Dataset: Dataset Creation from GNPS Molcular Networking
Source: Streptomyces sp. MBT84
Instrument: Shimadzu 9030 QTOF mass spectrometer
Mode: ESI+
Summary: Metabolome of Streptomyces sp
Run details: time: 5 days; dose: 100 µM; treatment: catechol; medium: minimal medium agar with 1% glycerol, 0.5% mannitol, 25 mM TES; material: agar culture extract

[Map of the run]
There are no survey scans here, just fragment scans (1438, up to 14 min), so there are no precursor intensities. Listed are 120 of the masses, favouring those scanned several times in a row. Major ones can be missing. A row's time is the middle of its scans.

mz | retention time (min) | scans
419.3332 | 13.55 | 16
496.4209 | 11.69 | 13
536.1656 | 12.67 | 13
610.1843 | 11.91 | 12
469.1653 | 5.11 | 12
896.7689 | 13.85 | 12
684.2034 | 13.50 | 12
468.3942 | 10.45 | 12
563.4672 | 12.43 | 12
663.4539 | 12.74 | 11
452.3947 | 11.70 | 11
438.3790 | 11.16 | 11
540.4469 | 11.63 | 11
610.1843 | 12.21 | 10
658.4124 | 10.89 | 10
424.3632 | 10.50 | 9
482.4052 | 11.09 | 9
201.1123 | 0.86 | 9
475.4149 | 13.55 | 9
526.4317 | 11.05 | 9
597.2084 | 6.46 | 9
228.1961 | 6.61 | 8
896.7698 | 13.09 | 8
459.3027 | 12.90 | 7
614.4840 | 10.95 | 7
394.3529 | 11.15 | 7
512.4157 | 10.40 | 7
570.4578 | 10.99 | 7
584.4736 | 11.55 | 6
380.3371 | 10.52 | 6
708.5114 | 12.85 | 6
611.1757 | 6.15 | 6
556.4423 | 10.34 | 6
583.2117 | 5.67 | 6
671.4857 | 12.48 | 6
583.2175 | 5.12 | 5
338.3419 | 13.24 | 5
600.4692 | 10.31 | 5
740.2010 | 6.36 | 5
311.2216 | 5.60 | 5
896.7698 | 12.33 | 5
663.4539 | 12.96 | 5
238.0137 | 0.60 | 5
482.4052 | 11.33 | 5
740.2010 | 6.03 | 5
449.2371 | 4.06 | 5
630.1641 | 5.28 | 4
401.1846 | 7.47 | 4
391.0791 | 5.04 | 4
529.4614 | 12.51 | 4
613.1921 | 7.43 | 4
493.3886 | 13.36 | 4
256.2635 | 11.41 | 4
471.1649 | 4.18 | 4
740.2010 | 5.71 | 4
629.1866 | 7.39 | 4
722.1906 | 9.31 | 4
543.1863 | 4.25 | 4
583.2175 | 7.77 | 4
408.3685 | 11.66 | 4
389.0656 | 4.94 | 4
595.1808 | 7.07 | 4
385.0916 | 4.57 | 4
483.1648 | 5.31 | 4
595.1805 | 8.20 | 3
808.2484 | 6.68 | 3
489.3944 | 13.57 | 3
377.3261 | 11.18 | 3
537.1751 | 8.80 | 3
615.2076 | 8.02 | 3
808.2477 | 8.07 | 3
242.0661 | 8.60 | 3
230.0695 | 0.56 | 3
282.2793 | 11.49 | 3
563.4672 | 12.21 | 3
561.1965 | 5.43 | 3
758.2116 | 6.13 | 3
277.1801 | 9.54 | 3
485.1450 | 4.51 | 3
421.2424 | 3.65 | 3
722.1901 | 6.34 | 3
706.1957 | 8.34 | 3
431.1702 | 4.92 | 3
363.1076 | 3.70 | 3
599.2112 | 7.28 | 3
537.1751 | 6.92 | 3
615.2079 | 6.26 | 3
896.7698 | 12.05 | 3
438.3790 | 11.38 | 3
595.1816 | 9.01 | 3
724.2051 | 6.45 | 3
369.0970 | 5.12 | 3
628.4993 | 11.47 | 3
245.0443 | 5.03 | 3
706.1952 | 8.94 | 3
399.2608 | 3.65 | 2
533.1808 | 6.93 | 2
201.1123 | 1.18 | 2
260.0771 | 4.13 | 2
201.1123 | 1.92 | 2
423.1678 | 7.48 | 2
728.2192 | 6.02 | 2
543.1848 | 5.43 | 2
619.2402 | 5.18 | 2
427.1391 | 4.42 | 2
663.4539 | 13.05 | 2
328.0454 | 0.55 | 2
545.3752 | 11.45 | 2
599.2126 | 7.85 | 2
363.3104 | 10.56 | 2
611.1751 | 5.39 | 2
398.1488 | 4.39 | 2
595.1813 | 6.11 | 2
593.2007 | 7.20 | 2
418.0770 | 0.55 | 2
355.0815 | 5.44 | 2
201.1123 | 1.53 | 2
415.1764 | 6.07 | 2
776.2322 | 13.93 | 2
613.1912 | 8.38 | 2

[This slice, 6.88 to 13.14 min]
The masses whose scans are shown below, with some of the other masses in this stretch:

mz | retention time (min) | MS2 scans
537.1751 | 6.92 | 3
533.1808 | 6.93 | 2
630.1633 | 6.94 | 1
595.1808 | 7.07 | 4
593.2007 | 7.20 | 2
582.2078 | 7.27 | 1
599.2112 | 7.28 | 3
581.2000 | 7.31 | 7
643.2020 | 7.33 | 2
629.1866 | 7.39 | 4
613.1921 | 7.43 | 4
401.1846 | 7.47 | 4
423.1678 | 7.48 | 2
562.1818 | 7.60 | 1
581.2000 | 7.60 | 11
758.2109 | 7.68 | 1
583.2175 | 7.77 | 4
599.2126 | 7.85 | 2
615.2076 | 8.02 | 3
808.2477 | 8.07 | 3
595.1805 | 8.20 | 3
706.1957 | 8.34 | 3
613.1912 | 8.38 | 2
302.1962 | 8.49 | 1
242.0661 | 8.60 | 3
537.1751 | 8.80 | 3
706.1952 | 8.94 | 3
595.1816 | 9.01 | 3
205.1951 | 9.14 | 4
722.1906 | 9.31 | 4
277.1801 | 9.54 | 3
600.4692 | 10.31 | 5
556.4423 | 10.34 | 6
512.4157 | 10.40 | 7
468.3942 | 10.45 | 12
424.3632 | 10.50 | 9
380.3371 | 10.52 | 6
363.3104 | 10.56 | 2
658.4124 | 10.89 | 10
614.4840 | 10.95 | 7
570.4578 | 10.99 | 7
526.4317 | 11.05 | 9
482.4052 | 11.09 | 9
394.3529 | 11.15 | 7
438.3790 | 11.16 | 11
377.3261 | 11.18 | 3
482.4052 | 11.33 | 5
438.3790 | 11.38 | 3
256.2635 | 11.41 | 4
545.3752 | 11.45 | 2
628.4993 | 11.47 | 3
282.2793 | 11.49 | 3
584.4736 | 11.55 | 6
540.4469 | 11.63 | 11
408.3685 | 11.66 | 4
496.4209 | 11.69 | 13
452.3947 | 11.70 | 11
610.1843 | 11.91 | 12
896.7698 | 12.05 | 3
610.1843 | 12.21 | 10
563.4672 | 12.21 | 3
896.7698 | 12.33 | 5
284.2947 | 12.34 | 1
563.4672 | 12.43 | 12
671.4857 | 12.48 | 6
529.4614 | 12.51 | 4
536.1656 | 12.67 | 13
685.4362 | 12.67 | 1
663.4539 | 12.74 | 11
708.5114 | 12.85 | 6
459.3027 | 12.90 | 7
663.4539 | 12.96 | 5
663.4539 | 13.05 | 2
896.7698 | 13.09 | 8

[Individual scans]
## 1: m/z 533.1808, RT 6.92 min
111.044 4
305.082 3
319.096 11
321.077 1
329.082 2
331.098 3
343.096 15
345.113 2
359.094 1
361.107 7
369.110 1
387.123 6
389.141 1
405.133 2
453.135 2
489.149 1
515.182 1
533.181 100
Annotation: Tentative composition C30H29O9+. Estimated probability 0.69.
Annotated peaks: 533.181 = C30H29O9+ precursor | 405.133 = C24H21O6+ | 387.123 = C24H19O5+ | 361.107 = C22H17O5+ | 345.113 = C22H17O4+ | 343.096 = C22H15O4+ | 329.082 = C21H13O4+ | 319.096 = C20H15O4+ | 111.044 = C6H7O2+

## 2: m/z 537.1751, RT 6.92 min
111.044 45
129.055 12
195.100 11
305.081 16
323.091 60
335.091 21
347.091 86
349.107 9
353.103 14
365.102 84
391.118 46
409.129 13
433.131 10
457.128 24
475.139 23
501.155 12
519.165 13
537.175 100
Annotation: Composition C29H29O10+; not identified further. Estimated probability 1.00.
Annotated peaks: 537.175 = C29H29O10+ precursor | 519.165 = C29H27O9+ | 501.155 = C29H25O8+ | 475.139 = C27H23O8+ | 457.128 = C27H21O7+ | 409.129 = C23H21O7+ | 391.118 = C23H19O6+ | 365.102 = C21H17O6+ | 353.103 = C20H17O6+ | 349.107 = C21H17O5+ | 347.091 = C21H15O5+ | 335.091 = C20H15O5+ | 323.091 = C19H15O5+ | 305.081 = C19H13O4+ | 129.055 = C6H9O3+ | 111.044 = C6H7O2+

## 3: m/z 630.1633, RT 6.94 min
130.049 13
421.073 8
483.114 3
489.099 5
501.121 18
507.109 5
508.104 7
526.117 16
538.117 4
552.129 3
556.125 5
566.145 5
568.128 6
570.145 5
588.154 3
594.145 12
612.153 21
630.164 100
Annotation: Neutral losses: H2O to 612.153, C2H2O to 588.154, CH2O2 + H2O to 566.145, C5H7NO3 to 501.121. Formula candidates: C24H33NNaO17+ 0.63; C19H37NO20P+ 0.31. Top candidate: [M+Na]+ of C24H33NO17. Under C24H33NNaO17+: assigned ions: 612.153 C24H31NNaO16+, 556.125 C21H27NNaO15+, 507.109 C21H24NaO13+, 501.121 C19H26NaO14+, 483.114 C21H23O13+, 421.073 C17H18NaO11+, 130.049 C5H8NO3+.

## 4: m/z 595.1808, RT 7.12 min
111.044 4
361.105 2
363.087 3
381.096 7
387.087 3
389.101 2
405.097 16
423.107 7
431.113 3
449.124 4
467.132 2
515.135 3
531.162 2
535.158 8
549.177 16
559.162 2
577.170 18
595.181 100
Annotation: Likely formula C31H30O12 ([M+H]+, ion C31H31O12+). Estimated probability 0.86.
Annotated peaks: 595.181 = C31H31O12+ precursor | 577.170 = C31H29O11+ | 559.162 = C31H27O10+ | 549.177 = C30H29O10+ | 535.158 = C29H27O10+ | 515.135 = C29H23O9+ | 467.132 = C25H23O9+ | 449.124 = C25H21O8+ | 431.113 = C25H19O7+ | 423.107 = C23H19O8+ | 405.097 = C23H17O7+ | 389.101 = C23H17O6+ | 387.087 = C23H15O6+ | 381.096 = C21H17O7+ | 363.087 = C21H15O6+ | 111.044 = C6H7O2+

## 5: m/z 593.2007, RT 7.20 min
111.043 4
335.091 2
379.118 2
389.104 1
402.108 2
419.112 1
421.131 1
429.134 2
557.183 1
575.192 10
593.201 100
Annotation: Likely formula C32H32O11 ([M+H]+, ion C32H33O11+). Estimated probability 0.93.
Ranked candidates for C32H32O11 [M+H]+: 20% Grincamycin M, COc1cc2c(c3c1CC(C)(O)CC3=O)C(=O)c1ccc(C3CC4OC5CC(=O)C(C)OC5OC4C(C)O3)c(O)c1C2=O | 80% not listed
Annotated peaks: 593.201 = C32H33O11+ precursor | 575.192 = C32H31O10+ | 429.134 = C26H21O6+ | 419.112 = C24H19O7+ | 402.108 = C24H18O6+• | 379.118 = C22H19O6+ | 335.091 = C20H15O5+ | 111.043 = C6H7O2+

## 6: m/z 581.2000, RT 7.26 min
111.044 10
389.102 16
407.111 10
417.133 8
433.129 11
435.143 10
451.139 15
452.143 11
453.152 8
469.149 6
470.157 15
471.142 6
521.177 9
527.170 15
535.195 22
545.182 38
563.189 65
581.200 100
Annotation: Likely formula C31H32O11 ([M+H]+, ion C31H33O11+). Estimated probability 0.77.
Annotated peaks: 581.200 = C31H33O11+ precursor | 563.189 = C31H31O10+ | 545.182 = C31H29O9+ | 535.195 = C30H31O9+ | 527.170 = C31H27O8+ | 471.142 = C28H23O7+ | 470.157 = C25H26O9+• | 469.149 = C25H25O9+ | 451.139 = C25H23O8+ | 435.143 = C25H23O7+ | 433.129 = C25H21O7+ | 417.133 = C25H21O6+ | 407.111 = C23H19O7+ | 389.102 = C23H17O6+ | 111.044 = C6H7O2+

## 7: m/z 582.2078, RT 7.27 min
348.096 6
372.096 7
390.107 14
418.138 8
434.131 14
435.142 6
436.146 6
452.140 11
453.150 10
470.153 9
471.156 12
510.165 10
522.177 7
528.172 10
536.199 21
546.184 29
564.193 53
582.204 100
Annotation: Tentative composition C31H33O11+. What was isolated is the M+1 isotope of that ion.

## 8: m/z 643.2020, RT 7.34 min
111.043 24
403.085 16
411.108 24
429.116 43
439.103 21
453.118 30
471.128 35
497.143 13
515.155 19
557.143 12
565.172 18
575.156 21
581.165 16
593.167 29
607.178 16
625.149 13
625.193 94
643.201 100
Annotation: Tentative composition C32H35O14+. Estimated probability 0.51.
Annotated peaks: 643.201 = C32H35O14+ precursor | 625.193 = C32H33O13+ | 607.178 = C32H31O12+ | 593.167 = C31H29O12+ | 581.165 = C30H29O12+ | 575.156 = C31H27O11+ | 565.172 = C30H29O11+ | 557.143 = C31H25O10+ | 515.155 = C26H27O11+ | 497.143 = C26H25O10+ | 471.128 = C24H23O10+ | 453.118 = C24H21O9+ | 439.103 = C23H19O9+ | 429.116 = C22H21O9+ | 411.108 = C22H19O8+ | 403.085 = C16H19O12+

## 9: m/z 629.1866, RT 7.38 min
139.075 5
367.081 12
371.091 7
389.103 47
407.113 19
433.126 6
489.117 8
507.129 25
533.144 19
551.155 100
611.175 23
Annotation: Likely formula C31H32O14 ([M+H]+, ion C31H33O14+). Estimated probability 0.97.
Ranked candidates for C31H32O14 [M+H]+: 23% Vineomycin F, CC(=O)OC1OC2C(C)OC(c3ccc4c(c3O)C(=O)c3ccc(CC(C)(O)CC(=O)O)c(O)c3C4=O)CC2OC1CC(=O)O | 77% not listed
Annotated peaks: 611.175 = C31H31O13+ | 551.155 = C29H27O11+ | 533.144 = C29H25O10+ | 507.129 = C27H23O10+ | 433.126 = C25H21O7+ | 407.113 = C23H19O7+ | 389.103 = C23H17O6+ | 371.091 = C23H15O5+ | 367.081 = C20H15O7+ | 139.075 = C8H11O2+

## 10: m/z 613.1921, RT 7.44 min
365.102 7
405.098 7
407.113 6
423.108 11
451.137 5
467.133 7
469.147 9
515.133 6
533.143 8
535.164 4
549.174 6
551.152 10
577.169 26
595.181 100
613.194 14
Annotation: Likely formula C31H32O13 ([M+H]+, ion C31H33O13+). Estimated probability 0.84.
Annotated peaks: 613.194 = C31H33O13+ precursor | 595.181 = C31H31O12+ | 577.169 = C31H29O11+ | 551.152 = C29H27O11+ | 549.174 = C30H29O10+ | 533.143 = C29H25O10+ | 515.133 = C29H23O9+ | 467.133 = C25H23O9+ | 451.137 = C25H23O8+ | 423.108 = C23H19O8+ | 407.113 = C23H19O7+ | 405.098 = C23H17O7+ | 365.102 = C21H17O6+

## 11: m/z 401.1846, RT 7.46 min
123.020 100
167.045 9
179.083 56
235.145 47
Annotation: Probably not a sample metabolite as such: calcium adduct ion, CaC18H33O7+. Estimated probability 0.55.

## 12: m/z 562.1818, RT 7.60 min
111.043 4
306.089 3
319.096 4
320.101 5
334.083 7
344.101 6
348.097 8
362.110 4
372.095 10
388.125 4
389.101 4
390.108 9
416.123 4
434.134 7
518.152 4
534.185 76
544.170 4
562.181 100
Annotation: Neutral losses: CO to 534.185. Formula candidates: C29H28N3O9+ 0.44.

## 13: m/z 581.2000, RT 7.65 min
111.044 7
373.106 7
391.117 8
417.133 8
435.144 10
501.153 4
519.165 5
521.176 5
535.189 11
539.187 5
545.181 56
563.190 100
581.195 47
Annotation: Tentative composition C31H33O11+. Estimated probability 0.61.
Annotated peaks: 581.195 = C31H33O11+ precursor | 563.190 = C31H31O10+ | 545.181 = C31H29O9+ | 519.165 = C29H27O9+ | 501.153 = C29H25O8+ | 435.144 = C25H23O7+ | 417.133 = C25H21O6+ | 391.117 = C23H19O6+ | 373.106 = C23H17O5+ | 111.044 = C6H7O2+

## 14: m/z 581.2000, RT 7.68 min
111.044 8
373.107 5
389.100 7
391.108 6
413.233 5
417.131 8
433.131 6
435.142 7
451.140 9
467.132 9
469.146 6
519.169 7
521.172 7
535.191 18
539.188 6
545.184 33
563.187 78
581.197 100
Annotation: Formula only (level 4): C27H27F2N8O3P, [M+H]+.

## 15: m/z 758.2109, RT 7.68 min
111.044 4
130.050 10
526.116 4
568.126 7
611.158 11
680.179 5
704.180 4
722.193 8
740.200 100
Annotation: Neutral losses: H2O to 740.200. Formula candidates: C33H41FNO16S+ 0.63. Top candidate: [M+H]+ of C33H40FNO16S. Under C33H41FNO16S+: fragment formulas: 740.200 C33H39FNO15S+, 722.193 C33H37FNO14S+, 704.180 C33H35FNO13S+, 680.179 C31H35FNO13S+, 568.126 C25H27FNO11S+, 526.116 C23H25FNO10S+, 130.050 C5H8NO3+, 111.044 C6H7O2+.

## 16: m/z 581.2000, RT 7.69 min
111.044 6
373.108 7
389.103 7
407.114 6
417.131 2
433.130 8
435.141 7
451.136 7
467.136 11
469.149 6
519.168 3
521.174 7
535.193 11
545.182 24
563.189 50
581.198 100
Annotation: Level 4: C25H25FN10O6 | [M+H]+.
Annotated peaks: 581.198 = C25H26FN10O6+ precursor | 563.189 = C25H24FN10O5+ | 545.182 = C25H22FN10O4+ | 535.193 = C24H24FN10O4+ | 521.174 = C23H23N9O6+• | 111.044 = C6H7O2+

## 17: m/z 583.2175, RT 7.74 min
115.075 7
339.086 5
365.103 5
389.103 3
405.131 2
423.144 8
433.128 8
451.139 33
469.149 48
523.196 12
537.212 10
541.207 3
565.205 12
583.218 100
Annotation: Likely formula C31H34O11 ([M+H]+, ion C31H35O11+). Estimated probability 0.93.
Annotated peaks: 583.218 = C31H35O11+ precursor | 565.205 = C31H33O10+ | 541.207 = C29H33O10+ | 537.212 = C30H33O9+ | 523.196 = C29H31O9+ | 469.149 = C25H25O9+ | 451.139 = C25H23O8+ | 433.128 = C25H21O7+ | 423.144 = C24H23O7+ | 389.103 = C23H17O6+ | 365.103 = C21H17O6+ | 339.086 = C19H15O6+ | 115.075 = C6H11O2+

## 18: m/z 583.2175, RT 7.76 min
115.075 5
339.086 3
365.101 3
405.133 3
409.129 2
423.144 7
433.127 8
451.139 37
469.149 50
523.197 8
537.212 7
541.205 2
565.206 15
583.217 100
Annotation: Likely formula C31H34O11 ([M+H]+, ion C31H35O11+). Estimated probability 0.93.
Annotated peaks: 583.217 = C31H35O11+ precursor | 565.206 = C31H33O10+ | 541.205 = C29H33O10+ | 537.212 = C30H33O9+ | 523.197 = C29H31O9+ | 469.149 = C25H25O9+ | 451.139 = C25H23O8+ | 433.127 = C25H21O7+ | 423.144 = C24H23O7+ | 409.129 = C23H21O7+ | 405.133 = C24H21O6+ | 365.101 = C21H17O6+ | 339.086 = C19H15O6+ | 115.075 = C6H11O2+

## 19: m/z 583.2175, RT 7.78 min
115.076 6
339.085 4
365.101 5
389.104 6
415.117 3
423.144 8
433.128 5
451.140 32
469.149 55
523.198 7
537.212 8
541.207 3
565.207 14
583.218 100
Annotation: Likely formula C31H34O11 ([M+H]+, ion C31H35O11+). Estimated probability 0.93.
Annotated peaks: 583.218 = C31H35O11+ precursor | 565.207 = C31H33O10+ | 541.207 = C29H33O10+ | 537.212 = C30H33O9+ | 523.198 = C29H31O9+ | 469.149 = C25H25O9+ | 451.140 = C25H23O8+ | 433.128 = C25H21O7+ | 423.144 = C24H23O7+ | 365.101 = C21H17O6+ | 339.085 = C19H15O6+ | 115.076 = C6H11O2+

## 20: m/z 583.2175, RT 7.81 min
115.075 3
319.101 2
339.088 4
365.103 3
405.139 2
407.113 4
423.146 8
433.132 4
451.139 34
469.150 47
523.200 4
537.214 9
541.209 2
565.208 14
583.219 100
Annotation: Likely formula C31H34O11 ([M+H]+, ion C31H35O11+). Estimated probability 0.93.
Annotated peaks: 583.219 = C31H35O11+ precursor | 565.208 = C31H33O10+ | 537.214 = C30H33O9+ | 469.150 = C25H25O9+ | 451.139 = C25H23O8+ | 407.113 = C23H19O7+ | 405.139 = C17H25O11+ | 365.103 = C21H17O6+ | 115.075 = C6H11O2+

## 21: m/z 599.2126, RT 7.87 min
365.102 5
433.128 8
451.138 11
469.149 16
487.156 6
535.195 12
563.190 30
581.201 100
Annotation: Likely formula C31H34O12 ([M+H]+, ion C31H35O12+). Estimated probability 0.90.
Annotated peaks: 581.201 = C31H33O11+ | 563.190 = C31H31O10+ | 535.195 = C30H31O9+ | 469.149 = C25H25O9+ | 451.138 = C25H23O8+ | 433.128 = C25H21O7+ | 365.102 = C21H17O6+

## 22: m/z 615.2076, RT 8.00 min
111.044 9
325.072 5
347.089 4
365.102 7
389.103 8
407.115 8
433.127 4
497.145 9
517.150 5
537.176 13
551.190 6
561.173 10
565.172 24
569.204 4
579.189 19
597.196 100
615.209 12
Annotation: Likely formula C31H34O13 ([M+H]+, ion C31H35O13+). Estimated probability 0.93.
Annotated peaks: 615.209 = C31H35O13+ precursor | 597.196 = C31H33O12+ | 569.204 = C30H33O11+ | 565.172 = C30H29O11+ | 561.173 = C31H29O10+ | 551.190 = C30H31O10+ | 537.176 = C29H29O10+ | 517.150 = C29H25O9+ | 497.145 = C26H25O10+ | 433.127 = C25H21O7+ | 389.103 = C23H17O6+ | 365.102 = C21H17O6+ | 325.072 = C18H13O6+ | 111.044 = C6H7O2+

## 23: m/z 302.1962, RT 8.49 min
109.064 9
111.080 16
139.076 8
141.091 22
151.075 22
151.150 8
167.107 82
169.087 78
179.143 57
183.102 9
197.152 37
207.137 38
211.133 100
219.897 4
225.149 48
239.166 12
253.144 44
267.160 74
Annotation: Likely formula C15H24O5 ([M+NH4]+, ion C15H28NO5+). Estimated probability 0.98.
Annotated peaks: 267.160 = C15H23O4+ | 253.144 = C14H21O4+ | 225.149 = C13H21O3+ | 211.133 = C12H19O3+ | 207.137 = C13H19O2+ | 183.102 = C10H15O3+ | 179.143 = C12H19O+ | 169.087 = C9H13O3+ | 167.107 = C10H15O2+ | 151.075 = C9H11O2+ | 141.091 = C8H13O2+ | 139.076 = C8H11O2+ | 111.080 = C7H11O+ | 109.064 = C7H9O+

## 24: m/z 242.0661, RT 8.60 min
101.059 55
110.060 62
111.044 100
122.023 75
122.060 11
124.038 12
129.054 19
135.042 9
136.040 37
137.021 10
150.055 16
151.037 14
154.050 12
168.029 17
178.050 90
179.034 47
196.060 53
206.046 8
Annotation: Likely formula C10H11NO6 ([M+H]+, ion C10H12NO6+). Estimated probability 0.82.
Annotated peaks: 196.060 = C9H10NO4+ | 179.034 = C9H7O4+ | 178.050 = C9H8NO3+ | 168.029 = C7H6NO4+ | 154.050 = C7H8NO3+ | 150.055 = C8H8NO2+ | 136.040 = C7H6NO2+ | 129.054 = C6H9O3+ | 124.038 = C6H6NO2+ | 122.060 = C7H8NO+ | 122.023 = C6H4NO2+ | 111.044 = C6H7O2+ | 110.060 = C6H8NO+ | 101.059 = C5H9O2+

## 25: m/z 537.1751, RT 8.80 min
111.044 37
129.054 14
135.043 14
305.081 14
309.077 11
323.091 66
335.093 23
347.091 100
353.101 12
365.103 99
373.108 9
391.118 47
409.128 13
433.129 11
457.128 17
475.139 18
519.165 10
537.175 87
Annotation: Composition C29H29O10+; not identified further. Estimated probability 1.00.
Annotated peaks: 537.175 = C29H29O10+ precursor | 519.165 = C29H27O9+ | 475.139 = C27H23O8+ | 457.128 = C27H21O7+ | 433.129 = C25H21O7+ | 409.128 = C23H21O7+ | 391.118 = C23H19O6+ | 365.103 = C21H17O6+ | 353.101 = C20H17O6+ | 347.091 = C21H15O5+ | 323.091 = C19H15O5+ | 309.077 = C18H13O5+ | 305.081 = C19H13O4+ | 135.043 = C8H7O2+ | 129.054 = C6H9O3+ | 111.044 = C6H7O2+

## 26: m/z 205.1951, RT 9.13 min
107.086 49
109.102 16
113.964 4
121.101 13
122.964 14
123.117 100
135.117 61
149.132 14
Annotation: Composition C15H25+; not identified further. Estimated probability 1.00.
Annotated peaks: 149.132 = C11H17+ | 135.117 = C10H15+ | 123.117 = C9H15+ | 121.101 = C9H13+ | 109.102 = C8H13+ | 107.086 = C8H11+

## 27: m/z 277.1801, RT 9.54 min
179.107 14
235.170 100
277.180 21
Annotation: Composition C17H25O3+; not identified further. Estimated probability 0.99.
Annotated peaks: 277.180 = C17H25O3+ precursor | 235.170 = C15H23O2+ | 179.107 = C11H15O2+

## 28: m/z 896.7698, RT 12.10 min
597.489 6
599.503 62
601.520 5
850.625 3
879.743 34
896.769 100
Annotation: [M+NH4]+ of TG 54:6, C57H98O6 (rule-based lipid annotation).
Annotated peaks: 896.769 = C57H102NO6+ precursor | 879.743 = C57H99O6+ | 601.520 = C39H69O4+ | 599.503 = C39H67O4+ | 597.489 = C39H65O4+

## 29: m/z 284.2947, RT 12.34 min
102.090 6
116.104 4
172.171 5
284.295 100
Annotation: Composition C18H38NO+; not identified further.

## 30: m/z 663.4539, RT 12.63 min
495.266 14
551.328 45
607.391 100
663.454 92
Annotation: Likely Tris(2,4-di-tert-butylphenyl)phosphate, CC(C)(C)c1ccc(OP(=O)(Oc2ccc(C(C)(C)C)cc2C(C)(C)C)Oc2ccc(C(C)(C)C)cc2C(C)(C)C)c(C(C)(C)C)c1 (C42H63O4P, [M+H]+). Estimated probability 0.78. Class: Organic phosphoric acids and derivatives.
Ranked candidates for C42H63O4P [M+H]+: 78% Tris(2,4-di-tert-butylphenyl)phosphate, CC(C)(C)c1ccc(OP(=O)(Oc2ccc(C(C)(C)C)cc2C(C)(C)C)Oc2ccc(C(C)(C)C)cc2C(C)(C)C)c(C(C)(C)C)c1 | 22% not listed
Annotated peaks: 663.454 = C42H64O4P+ precursor | 607.391 = C38H56O4P+ | 551.328 = C34H48O4P+ | 495.266 = C30H40O4P+

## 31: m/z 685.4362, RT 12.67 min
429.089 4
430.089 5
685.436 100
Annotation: Appears at about the same time as scan 30, and the two masses fit one molecule, C42H63O4P, as [M+H]+ there and [M+Na]+ here. From this scan alone: Likely siloxane background ion. Estimated probability 0.95.

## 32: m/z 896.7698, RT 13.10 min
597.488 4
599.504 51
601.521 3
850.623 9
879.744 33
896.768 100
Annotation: Level 3: TG 54:6 | C57H98O6 | [M+NH4]+. Sum composition; the individual chains are not resolved.
Annotated peaks: 896.768 = C57H102NO6+ precursor | 879.744 = C57H99O6+ | 601.521 = C39H69O4+ | 599.504 = C39H67O4+ | 597.488 = C39H65O4+

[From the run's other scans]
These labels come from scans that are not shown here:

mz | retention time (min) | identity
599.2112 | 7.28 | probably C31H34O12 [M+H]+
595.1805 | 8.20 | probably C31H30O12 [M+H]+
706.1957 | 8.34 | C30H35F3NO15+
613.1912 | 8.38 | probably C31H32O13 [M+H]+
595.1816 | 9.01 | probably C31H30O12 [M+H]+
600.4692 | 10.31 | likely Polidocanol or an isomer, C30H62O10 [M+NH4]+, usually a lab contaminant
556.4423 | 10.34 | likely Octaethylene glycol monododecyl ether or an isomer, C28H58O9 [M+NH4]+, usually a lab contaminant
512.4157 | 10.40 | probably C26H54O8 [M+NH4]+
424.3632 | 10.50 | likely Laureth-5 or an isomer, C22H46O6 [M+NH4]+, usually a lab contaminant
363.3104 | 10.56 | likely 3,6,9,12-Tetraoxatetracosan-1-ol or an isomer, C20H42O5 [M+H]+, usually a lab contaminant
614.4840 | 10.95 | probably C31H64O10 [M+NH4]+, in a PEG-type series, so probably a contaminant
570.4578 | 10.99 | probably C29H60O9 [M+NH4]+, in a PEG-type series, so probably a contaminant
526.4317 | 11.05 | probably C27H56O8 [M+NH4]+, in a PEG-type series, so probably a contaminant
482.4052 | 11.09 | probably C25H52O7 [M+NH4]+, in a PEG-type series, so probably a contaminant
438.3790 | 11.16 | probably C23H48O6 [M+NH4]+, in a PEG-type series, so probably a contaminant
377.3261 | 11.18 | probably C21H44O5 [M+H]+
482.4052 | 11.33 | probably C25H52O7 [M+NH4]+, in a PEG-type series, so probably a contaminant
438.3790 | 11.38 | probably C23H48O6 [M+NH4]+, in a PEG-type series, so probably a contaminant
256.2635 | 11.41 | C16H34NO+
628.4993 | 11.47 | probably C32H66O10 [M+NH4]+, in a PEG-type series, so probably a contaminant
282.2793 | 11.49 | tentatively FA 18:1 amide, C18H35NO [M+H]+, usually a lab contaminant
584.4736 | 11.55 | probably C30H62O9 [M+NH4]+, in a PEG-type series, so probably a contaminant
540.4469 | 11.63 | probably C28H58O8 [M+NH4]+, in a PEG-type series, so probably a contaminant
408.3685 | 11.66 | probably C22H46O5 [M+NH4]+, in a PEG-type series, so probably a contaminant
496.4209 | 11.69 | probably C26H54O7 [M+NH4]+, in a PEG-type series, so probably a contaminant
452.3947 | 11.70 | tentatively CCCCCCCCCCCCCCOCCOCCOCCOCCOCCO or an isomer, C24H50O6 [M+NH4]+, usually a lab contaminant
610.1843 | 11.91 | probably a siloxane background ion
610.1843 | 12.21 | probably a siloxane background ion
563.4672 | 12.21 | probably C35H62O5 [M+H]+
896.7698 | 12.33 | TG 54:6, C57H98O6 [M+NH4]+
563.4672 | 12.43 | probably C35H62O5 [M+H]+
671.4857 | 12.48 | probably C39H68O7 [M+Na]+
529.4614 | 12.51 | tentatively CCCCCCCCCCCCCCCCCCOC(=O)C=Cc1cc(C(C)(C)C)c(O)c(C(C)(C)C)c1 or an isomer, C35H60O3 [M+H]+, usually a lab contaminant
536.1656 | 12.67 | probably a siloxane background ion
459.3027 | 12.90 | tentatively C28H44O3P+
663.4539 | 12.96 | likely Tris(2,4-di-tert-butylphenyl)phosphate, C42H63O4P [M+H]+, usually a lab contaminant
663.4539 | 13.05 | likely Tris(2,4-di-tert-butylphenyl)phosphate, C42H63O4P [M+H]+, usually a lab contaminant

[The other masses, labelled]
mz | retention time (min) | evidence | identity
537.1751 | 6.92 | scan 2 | C29H29O10+
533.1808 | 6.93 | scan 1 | tentatively C30H29O9+
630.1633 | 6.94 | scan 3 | unknown
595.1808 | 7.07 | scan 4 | probably C31H30O12 [M+H]+
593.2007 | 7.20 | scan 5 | probably C32H32O11 [M+H]+
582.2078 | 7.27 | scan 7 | perhaps an isotope peak of C31H33O11+
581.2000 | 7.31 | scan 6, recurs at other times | probably C31H32O11 [M+H]+ (perhaps background, or a peak's tail)
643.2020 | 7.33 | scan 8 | tentatively C32H35O14+
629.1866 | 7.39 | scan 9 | probably C31H32O14 [M+H]+
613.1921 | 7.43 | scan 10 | probably C31H32O13 [M+H]+
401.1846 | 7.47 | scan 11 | probably a calcium adduct ion
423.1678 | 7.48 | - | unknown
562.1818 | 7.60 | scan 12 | unknown
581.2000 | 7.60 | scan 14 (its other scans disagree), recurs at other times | probably C27H27F2N8O3P [M+H]+ (perhaps background, or a peak's tail)
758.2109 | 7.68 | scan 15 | unknown
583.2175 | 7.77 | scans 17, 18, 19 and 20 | probably C31H34O11 [M+H]+
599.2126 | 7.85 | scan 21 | probably C31H34O12 [M+H]+
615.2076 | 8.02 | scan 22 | probably C31H34O13 [M+H]+
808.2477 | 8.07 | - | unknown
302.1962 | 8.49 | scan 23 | probably C15H24O5 [M+NH4]+
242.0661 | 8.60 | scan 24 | probably C10H11NO6 [M+H]+
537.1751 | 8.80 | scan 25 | C29H29O10+
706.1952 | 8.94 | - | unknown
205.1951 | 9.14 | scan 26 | C15H25+
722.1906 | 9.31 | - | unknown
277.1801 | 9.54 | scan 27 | C17H25O3+
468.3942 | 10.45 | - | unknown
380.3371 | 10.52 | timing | probably [M+NH4]+ of the molecule that gives 363.3104 (likely 3,6,9,12-Tetraoxatetracosan-1-ol or an isomer), usually a lab contaminant
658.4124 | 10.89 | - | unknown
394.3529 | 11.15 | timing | probably [M+NH4]+ of the molecule that gives 377.3261 (C21H44O5)
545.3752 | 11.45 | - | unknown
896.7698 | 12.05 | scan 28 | TG 54:6, C57H98O6 [M+NH4]+
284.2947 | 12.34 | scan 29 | probably C18H38NO+
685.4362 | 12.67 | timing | probably [M+Na]+ of the molecule that gives 663.4539 (likely Tris(2,4-di-tert-butylphenyl)phosphate), usually a lab contaminant
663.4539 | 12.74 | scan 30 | likely Tris(2,4-di-tert-butylphenyl)phosphate, C42H63O4P [M+H]+, usually a lab contaminant
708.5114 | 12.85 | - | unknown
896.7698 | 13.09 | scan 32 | TG 54:6, C57H98O6 [M+NH4]+

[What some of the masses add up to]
- At 10.56 min, 2 masses probably come from one molecule, likely 3,6,9,12-Tetraoxatetracosan-1-ol or an isomer (C20H42O5), usually a lab contaminant: 363.3104 [M+H]+ and 380.3371 [M+NH4]+.
- At 11.18 min, 2 masses probably come from one molecule, C21H44O5: 377.3261 [M+H]+ and 394.3529 [M+NH4]+.
- At 12.74 min, 2 masses probably come from one molecule, likely Tris(2,4-di-tert-butylphenyl)phosphate (C42H63O4P), usually a lab contaminant: 663.4539 [M+H]+ and 685.4362 [M+Na]+.